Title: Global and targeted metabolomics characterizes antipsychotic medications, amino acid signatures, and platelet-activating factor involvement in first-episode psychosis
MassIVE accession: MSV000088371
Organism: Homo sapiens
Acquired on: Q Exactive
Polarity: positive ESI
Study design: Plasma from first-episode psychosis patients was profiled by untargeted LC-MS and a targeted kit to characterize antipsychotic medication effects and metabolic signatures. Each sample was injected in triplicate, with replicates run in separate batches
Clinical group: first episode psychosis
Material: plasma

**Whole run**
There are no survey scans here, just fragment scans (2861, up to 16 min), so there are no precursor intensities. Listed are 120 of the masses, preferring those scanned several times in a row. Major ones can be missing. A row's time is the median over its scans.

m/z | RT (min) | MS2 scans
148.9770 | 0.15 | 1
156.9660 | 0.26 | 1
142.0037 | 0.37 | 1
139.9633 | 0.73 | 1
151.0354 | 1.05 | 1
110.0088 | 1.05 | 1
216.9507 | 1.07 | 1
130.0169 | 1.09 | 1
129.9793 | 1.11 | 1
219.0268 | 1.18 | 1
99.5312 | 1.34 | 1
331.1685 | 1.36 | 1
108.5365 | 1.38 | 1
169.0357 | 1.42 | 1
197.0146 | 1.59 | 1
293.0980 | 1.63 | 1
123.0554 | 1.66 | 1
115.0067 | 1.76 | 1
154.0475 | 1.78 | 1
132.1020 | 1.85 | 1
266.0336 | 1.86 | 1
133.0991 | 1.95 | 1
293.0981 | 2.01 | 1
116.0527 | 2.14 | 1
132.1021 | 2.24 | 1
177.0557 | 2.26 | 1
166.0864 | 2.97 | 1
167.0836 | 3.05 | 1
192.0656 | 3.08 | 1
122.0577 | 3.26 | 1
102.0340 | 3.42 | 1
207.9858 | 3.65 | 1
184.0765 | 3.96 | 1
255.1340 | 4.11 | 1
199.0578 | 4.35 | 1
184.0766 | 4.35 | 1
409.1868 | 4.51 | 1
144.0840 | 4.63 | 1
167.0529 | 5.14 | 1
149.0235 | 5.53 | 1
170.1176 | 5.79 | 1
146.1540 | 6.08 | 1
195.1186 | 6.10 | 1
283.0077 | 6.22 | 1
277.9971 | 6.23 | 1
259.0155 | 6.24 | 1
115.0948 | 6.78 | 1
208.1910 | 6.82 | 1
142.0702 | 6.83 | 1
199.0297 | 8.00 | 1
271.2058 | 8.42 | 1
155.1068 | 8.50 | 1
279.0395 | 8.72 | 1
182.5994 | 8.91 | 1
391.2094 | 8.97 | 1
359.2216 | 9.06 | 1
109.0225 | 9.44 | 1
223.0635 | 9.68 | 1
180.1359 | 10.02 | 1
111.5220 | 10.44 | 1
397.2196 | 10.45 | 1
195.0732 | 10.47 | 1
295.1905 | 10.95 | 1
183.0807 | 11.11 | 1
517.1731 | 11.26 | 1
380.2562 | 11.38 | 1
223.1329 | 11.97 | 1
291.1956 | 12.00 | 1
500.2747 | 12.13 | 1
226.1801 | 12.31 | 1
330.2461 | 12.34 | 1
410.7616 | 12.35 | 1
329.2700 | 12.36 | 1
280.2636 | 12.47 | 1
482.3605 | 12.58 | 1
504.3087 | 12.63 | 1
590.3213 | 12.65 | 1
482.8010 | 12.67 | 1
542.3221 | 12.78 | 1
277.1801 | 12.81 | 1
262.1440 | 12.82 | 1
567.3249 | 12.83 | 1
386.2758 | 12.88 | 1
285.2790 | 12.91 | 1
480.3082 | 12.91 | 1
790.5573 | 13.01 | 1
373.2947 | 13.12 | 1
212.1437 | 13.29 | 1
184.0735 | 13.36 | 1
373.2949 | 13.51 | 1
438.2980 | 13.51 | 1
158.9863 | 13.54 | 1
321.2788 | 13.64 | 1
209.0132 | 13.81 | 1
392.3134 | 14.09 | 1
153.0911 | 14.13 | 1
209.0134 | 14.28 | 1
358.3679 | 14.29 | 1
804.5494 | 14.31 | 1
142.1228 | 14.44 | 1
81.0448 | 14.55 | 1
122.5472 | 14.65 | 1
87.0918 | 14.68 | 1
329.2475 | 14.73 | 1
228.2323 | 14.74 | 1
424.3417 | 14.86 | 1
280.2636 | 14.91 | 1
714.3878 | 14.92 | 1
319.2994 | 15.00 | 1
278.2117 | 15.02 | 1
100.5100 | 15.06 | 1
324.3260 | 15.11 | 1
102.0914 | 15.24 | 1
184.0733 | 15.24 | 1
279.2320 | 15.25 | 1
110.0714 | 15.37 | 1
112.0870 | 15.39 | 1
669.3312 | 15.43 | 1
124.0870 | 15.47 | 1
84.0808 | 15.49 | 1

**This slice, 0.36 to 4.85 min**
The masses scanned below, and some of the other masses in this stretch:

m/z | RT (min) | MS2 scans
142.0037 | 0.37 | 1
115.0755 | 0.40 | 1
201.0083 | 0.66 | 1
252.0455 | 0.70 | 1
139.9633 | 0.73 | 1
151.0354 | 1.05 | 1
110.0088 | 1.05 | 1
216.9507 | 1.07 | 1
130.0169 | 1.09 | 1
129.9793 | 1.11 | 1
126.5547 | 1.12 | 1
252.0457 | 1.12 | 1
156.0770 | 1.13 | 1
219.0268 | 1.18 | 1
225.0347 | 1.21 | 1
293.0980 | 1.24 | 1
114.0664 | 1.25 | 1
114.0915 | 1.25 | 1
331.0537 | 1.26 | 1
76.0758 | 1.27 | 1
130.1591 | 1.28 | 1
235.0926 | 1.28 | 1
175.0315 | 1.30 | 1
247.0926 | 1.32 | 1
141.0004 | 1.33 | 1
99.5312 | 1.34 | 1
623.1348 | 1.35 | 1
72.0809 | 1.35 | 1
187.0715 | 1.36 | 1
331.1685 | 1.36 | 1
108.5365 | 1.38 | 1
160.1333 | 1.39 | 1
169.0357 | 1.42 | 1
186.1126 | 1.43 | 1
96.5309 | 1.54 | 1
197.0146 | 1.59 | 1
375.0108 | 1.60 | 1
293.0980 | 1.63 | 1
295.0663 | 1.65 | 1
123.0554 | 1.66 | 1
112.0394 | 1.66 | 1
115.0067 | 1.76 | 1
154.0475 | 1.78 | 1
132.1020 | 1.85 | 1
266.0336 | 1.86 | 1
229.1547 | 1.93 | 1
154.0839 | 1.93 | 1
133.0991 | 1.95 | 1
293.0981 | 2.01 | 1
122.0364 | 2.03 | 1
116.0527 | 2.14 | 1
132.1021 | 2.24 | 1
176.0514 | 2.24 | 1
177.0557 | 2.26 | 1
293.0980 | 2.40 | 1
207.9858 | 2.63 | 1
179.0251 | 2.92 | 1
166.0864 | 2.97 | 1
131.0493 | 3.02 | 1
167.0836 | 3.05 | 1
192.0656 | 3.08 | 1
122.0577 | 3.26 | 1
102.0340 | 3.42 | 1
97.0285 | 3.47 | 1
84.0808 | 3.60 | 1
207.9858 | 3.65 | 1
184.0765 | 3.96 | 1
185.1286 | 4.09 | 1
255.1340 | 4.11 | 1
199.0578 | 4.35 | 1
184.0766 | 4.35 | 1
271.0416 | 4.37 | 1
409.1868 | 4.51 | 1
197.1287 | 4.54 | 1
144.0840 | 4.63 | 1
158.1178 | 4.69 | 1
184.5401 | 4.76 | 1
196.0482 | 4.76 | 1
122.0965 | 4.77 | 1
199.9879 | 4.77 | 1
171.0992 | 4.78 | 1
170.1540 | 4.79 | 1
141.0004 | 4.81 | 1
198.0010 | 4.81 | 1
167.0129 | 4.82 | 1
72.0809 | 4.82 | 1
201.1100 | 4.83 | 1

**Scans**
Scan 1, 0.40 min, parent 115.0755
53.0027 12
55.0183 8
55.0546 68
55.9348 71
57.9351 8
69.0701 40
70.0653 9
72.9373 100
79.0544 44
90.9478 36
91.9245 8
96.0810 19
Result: Fragments: 79.0544 C6H7+, 55.0546 C4H7+. C6H11O2+; most likely C6H10O2 as [M+H]+. No structure assigned.

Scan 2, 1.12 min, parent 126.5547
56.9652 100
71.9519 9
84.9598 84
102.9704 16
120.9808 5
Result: Likely inorganic or metal-containing ion.

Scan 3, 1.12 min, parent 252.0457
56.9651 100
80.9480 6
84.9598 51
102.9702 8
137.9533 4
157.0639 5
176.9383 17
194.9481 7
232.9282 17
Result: Likely inorganic or metal-containing ion.

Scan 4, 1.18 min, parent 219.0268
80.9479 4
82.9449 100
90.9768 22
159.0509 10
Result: Likely inorganic or metal-containing ion. A better scan would help confirm this.

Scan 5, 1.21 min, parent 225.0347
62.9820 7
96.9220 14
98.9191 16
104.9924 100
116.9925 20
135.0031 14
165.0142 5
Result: Formula candidates: C7H14O4PS+ 0.13.

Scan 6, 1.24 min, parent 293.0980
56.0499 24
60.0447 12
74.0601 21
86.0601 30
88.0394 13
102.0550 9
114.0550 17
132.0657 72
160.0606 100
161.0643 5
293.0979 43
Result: Assigned product ions: 160.0606 C6H10NO4+, 132.0657 C5H10NO3+, 114.0550 C5H8NO2+, 86.0601 C4H8NO+, 74.0601 C3H8NO+, 56.0499 C3H6N+. [M+H]+, C10H16N2O8, C(CN(CC(=O)O)CC(=O)O)N(CC(=O)O)CC(=O)O, EDTA [level 2]

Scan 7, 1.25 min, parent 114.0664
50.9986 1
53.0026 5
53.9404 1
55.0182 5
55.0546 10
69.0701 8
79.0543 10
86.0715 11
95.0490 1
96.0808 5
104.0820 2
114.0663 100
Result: Peaks explained: 86.0715 C3H8N3+, 55.0182 C3H3O+, 53.0026 C3HO+. Tentatively Creatinine, CN1CC(=O)NC1=N (C4H7N3O, [M+H]+).

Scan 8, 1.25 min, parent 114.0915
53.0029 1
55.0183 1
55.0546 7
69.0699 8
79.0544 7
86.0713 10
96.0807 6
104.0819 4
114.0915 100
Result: Assigned ions: 79.0544 C6H7+, 69.0699 C5H9+, 55.0546 C4H7+. The ion is C6H12NO+.

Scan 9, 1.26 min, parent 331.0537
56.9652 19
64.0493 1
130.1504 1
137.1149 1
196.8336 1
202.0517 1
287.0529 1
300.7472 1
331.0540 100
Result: Comes out with scan 6, and together they fit one molecule, C10H16N2O8, as [M+H]+ there and [M+K]+ here. So this ion is probably C10H16KN2O8+.

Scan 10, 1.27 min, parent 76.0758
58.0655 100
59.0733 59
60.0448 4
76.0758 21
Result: Peaks explained: 60.0448 C2H6NO+, 58.0655 C3H8N+. [M+H]+ of C3H9NO, probably Trimethylamine N-oxide, C[N+](C)(C)[O-]. Likely class: Organonitrogen compounds.
Possible structures for C3H9NO [M+H]+ (probability):
- Trimethylamine N-oxide, C[N+](C)(C)[O-] 0.90
- other 0.10

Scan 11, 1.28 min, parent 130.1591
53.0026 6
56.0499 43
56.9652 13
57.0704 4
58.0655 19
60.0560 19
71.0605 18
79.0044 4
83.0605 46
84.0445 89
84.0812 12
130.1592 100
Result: Tentative composition C8H20N+. This spectrum alone may not be enough to confirm it. Some main peaks are unassigned, so the spectrum may be mixed.

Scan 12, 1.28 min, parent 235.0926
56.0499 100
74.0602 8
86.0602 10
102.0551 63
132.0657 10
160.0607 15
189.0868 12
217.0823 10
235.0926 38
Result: Peaks explained: 189.0868 C7H13N2O4+, 160.0607 C6H10NO4+, 102.0551 C4H8NO2+, 56.0499 C3H6N+. [M+H]+ of C8H14N2O6, probably Ethylenediaminetriacetic acid, O=C(O)CNCCN(CC(=O)O)CC(=O)O.
Possible structures for C8H14N2O6 [M+H]+ (probability):
- Ethylenediaminetriacetic acid, O=C(O)CNCCN(CC(=O)O)CC(=O)O 0.71
- other 0.29

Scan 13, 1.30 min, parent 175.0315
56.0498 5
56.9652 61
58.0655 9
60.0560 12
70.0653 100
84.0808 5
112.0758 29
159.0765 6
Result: No confident match or formula.

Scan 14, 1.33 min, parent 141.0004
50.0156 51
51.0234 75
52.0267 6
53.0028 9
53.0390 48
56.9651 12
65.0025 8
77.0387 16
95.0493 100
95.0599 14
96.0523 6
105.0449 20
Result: Assigned ions: 77.0387 C6H5+, 53.0390 C4H5+, 53.0028 C3HO+, 51.0234 C4H3+. The ion is C6H5O2S+.

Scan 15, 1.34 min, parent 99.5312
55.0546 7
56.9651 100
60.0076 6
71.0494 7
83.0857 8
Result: Unknown.

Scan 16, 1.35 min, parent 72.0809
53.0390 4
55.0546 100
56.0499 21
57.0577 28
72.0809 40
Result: Fragments: 56.0499 C3H6N+, 55.0546 C4H7+. The ion is C4H10N+. May be an in-source fragment.

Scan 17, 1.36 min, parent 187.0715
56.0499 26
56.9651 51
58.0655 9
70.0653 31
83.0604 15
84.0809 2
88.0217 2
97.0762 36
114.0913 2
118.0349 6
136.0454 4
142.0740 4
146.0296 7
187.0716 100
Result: C7H11N2O4+; most likely C7H10N2O4 as [M+H]+. No structure assigned. A better scan would help confirm this.
Possible structures for C7H10N2O4 [M+H]+ (probability):
- 2-(4-methyl-2,3-dioxopiperazin-1-yl)acetic acid, CN1CCN(CC(=O)O)C(=O)C1=O 0.17
- 2-(3,4-dimethyl-2,5-dioxoimidazolidin-1-yl)acetic acid, CC1C(=O)N(CC(=O)O)C(=O)N1C 0.06
- other 0.77

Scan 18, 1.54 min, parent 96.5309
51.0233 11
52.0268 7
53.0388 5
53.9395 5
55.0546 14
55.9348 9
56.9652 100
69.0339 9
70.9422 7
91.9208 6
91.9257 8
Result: No annotation.

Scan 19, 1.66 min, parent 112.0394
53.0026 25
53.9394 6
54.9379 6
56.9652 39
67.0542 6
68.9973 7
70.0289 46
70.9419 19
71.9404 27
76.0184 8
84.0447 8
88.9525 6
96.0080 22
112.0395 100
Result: Assigned product ions: 96.0080 C4H2NO2+, 84.0447 C4H6NO+, 70.0289 C3H4NO+, 68.9973 C3HO2+, 53.0026 C3HO+. Tentative composition C5H6NO2+.
Possible structures for C5H5NO2 [M+H]+ (probability):
- 2,5-Dihydroxypyridine, Oc1ccc(O)nc1 0.16
- N-Methylmaleimide, CN1C(=O)C=CC1=O 0.10
- 2,4-dihydroxypyridine, O=c1cc(O)cc[nH]1 0.04
- other 0.70

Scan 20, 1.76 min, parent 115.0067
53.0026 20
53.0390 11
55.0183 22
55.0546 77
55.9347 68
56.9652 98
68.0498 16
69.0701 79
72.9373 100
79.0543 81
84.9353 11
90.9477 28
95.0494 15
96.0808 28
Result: No confident match or formula.

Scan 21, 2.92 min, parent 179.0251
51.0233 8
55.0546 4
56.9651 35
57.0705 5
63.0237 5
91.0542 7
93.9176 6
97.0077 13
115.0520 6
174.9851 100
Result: Likely inorganic or metal-containing ion.

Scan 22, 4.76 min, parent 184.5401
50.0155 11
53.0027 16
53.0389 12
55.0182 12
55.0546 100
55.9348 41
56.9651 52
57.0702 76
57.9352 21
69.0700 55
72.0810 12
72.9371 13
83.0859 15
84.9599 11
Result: No confident match or formula.

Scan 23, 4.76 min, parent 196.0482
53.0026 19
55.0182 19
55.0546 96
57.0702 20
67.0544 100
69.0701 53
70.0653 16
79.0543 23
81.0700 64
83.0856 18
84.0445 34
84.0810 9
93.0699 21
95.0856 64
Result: Low-mass fragments fit 84.0445 C4H6NO+, 55.0182 C3H3O+. Possible markers: 84.0445 (glutamate or glutamine fragment).

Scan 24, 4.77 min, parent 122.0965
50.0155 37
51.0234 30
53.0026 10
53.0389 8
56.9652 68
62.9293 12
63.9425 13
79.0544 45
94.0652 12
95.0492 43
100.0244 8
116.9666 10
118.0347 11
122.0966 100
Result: The ion is C8H12N+. A better scan would help confirm this.

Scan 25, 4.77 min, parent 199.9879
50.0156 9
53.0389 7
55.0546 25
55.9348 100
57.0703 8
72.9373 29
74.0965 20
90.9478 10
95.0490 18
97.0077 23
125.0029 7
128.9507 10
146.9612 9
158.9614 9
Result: Reads as iron adduct ion (FeC5H8N2O3+).

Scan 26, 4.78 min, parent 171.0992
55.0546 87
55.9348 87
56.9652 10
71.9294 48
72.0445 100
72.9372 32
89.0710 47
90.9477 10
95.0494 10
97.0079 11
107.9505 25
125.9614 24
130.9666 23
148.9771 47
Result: Tentative composition C7H16NaO3+. May be an in-source fragment. Some main peaks are unassigned, so the spectrum may be mixed.

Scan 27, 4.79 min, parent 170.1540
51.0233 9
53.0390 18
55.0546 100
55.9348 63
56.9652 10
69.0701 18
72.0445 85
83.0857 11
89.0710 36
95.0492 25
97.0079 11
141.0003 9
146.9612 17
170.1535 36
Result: Fragment formulas: 72.0445 C3H6NO+, 69.0701 C5H9+, 55.0546 C4H7+, 53.0390 C4H5+. C10H20NO+; most likely C10H19NO as [M+H]+. No structure assigned.

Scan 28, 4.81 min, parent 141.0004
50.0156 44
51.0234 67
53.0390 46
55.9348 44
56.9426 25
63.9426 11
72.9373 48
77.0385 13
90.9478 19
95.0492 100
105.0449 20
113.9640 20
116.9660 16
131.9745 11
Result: Assigned ions: 77.0385 C6H5+, 53.0390 C4H5+, 51.0234 C4H3+. The ion is C6H5O2S+. Some main peaks are unassigned, so the spectrum may be mixed.

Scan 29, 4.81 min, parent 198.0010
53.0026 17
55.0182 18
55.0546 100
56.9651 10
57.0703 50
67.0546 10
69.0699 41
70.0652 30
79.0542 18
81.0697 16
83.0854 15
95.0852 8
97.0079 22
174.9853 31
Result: Unknown.

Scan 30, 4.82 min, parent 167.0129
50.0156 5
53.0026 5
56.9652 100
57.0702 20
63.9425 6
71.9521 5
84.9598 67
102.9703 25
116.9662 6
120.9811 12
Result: Likely inorganic or metal-containing ion.

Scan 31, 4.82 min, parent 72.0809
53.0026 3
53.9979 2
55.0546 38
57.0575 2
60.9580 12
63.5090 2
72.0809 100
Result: The ion is C4H10N+.

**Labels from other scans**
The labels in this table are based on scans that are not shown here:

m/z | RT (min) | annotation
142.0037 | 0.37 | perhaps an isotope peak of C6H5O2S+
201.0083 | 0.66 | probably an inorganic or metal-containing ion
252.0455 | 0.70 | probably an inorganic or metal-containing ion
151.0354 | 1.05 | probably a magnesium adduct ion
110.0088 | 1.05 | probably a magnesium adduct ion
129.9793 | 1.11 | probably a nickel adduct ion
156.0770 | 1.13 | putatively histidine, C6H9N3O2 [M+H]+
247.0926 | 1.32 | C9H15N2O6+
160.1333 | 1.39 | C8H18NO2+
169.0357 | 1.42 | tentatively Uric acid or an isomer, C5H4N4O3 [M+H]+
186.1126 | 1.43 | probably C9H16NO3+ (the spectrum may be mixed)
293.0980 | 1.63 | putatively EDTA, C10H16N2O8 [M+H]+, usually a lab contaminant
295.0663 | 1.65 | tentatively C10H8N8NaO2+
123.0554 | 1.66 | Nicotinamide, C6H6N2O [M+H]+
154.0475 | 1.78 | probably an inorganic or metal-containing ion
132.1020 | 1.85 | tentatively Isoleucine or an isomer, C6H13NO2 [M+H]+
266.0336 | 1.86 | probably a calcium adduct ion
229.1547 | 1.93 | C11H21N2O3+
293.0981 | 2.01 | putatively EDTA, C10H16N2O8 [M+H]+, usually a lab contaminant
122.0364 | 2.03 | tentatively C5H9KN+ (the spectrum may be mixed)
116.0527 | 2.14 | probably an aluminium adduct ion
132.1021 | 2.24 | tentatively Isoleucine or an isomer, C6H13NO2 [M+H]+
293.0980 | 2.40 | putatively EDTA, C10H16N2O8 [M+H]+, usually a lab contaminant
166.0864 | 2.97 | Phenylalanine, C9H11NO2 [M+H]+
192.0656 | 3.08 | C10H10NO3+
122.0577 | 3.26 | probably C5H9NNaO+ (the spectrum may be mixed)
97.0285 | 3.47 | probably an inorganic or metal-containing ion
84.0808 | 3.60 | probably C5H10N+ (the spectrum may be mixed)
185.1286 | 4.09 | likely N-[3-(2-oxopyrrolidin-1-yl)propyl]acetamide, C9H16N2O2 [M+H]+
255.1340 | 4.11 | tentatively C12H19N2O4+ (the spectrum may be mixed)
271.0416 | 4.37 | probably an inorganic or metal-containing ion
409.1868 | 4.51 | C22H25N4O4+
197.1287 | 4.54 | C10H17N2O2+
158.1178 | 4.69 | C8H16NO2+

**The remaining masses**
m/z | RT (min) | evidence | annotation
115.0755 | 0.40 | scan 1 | probably C6H10O2 [M+H]+
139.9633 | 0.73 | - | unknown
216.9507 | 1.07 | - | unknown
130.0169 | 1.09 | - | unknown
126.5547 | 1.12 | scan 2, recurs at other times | probably an inorganic or metal-containing ion (perhaps background, or a peak's tail)
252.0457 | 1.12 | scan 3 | probably an inorganic or metal-containing ion
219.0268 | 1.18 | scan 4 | probably an inorganic or metal-containing ion
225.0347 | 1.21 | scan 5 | unknown
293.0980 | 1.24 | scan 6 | putatively EDTA, C10H16N2O8 [M+H]+, usually a lab contaminant
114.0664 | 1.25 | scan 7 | tentatively Creatinine, C4H7N3O [M+H]+
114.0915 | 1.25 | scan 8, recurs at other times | C6H12NO+ (perhaps background, or a peak's tail)
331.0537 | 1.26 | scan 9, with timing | probably [M+K]+ of the molecule that gives 293.0980 (putatively EDTA), usually a lab contaminant
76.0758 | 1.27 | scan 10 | likely Trimethylamine N-oxide, C3H9NO [M+H]+
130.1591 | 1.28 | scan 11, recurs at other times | tentatively C8H20N+ (the spectrum may be mixed) (perhaps background, or a peak's tail)
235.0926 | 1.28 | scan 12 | likely Ethylenediaminetriacetic acid, C8H14N2O6 [M+H]+
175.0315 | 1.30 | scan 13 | unknown
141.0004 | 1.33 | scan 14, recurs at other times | C6H5O2S+ (perhaps background, or a peak's tail)
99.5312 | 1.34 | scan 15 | unknown
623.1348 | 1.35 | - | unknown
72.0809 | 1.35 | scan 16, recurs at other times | C4H10N+ (perhaps background, or a peak's tail)
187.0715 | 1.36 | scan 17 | probably C7H10N2O4 [M+H]+
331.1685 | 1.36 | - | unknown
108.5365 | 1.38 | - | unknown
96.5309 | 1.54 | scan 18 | unknown
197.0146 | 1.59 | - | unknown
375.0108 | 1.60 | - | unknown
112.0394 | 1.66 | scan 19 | tentatively C5H6NO2+
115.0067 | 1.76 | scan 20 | unknown
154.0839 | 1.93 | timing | probably [M+Na]+ of the molecule that gives 132.1020 (tentatively Isoleucine or an isomer)
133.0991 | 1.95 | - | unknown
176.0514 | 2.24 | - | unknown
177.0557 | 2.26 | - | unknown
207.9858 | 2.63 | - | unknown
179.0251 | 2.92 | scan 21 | probably an inorganic or metal-containing ion
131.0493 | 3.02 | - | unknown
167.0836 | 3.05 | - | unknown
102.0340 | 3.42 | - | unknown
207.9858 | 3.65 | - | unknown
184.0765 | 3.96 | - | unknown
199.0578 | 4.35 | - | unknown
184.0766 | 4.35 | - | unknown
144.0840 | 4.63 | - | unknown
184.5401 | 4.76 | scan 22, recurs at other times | unknown (perhaps background, or a peak's tail)
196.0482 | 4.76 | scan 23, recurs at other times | unknown (perhaps background, or a peak's tail)
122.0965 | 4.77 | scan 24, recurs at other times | probably C8H12N+ (perhaps background, or a peak's tail)
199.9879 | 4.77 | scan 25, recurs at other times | probably an iron adduct ion (perhaps background, or a peak's tail)
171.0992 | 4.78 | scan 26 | tentatively C7H16NaO3+ (the spectrum may be mixed)
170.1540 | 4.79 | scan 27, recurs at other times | probably C10H19NO [M+H]+ (perhaps background, or a peak's tail)
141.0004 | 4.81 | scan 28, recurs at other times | probably C6H5O2S+ (the spectrum may be mixed) (perhaps background, or a peak's tail)
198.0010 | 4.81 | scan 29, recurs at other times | unknown (perhaps background, or a peak's tail)
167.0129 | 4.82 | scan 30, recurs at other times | probably an inorganic or metal-containing ion (perhaps background, or a peak's tail)
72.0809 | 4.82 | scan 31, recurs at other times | C4H10N+ (perhaps background, or a peak's tail)
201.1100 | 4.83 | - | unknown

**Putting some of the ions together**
- At 1.24 min, 2 masses probably come from one molecule, putatively EDTA (C10H16N2O8), usually a lab contaminant: 293.0980 [M+H]+ and 331.0537 [M+K]+.
- At 1.85 min, 2 masses probably come from one molecule, tentatively Isoleucine or an isomer (C6H13NO2): 132.1020 [M+H]+ and 154.0839 [M+Na]+.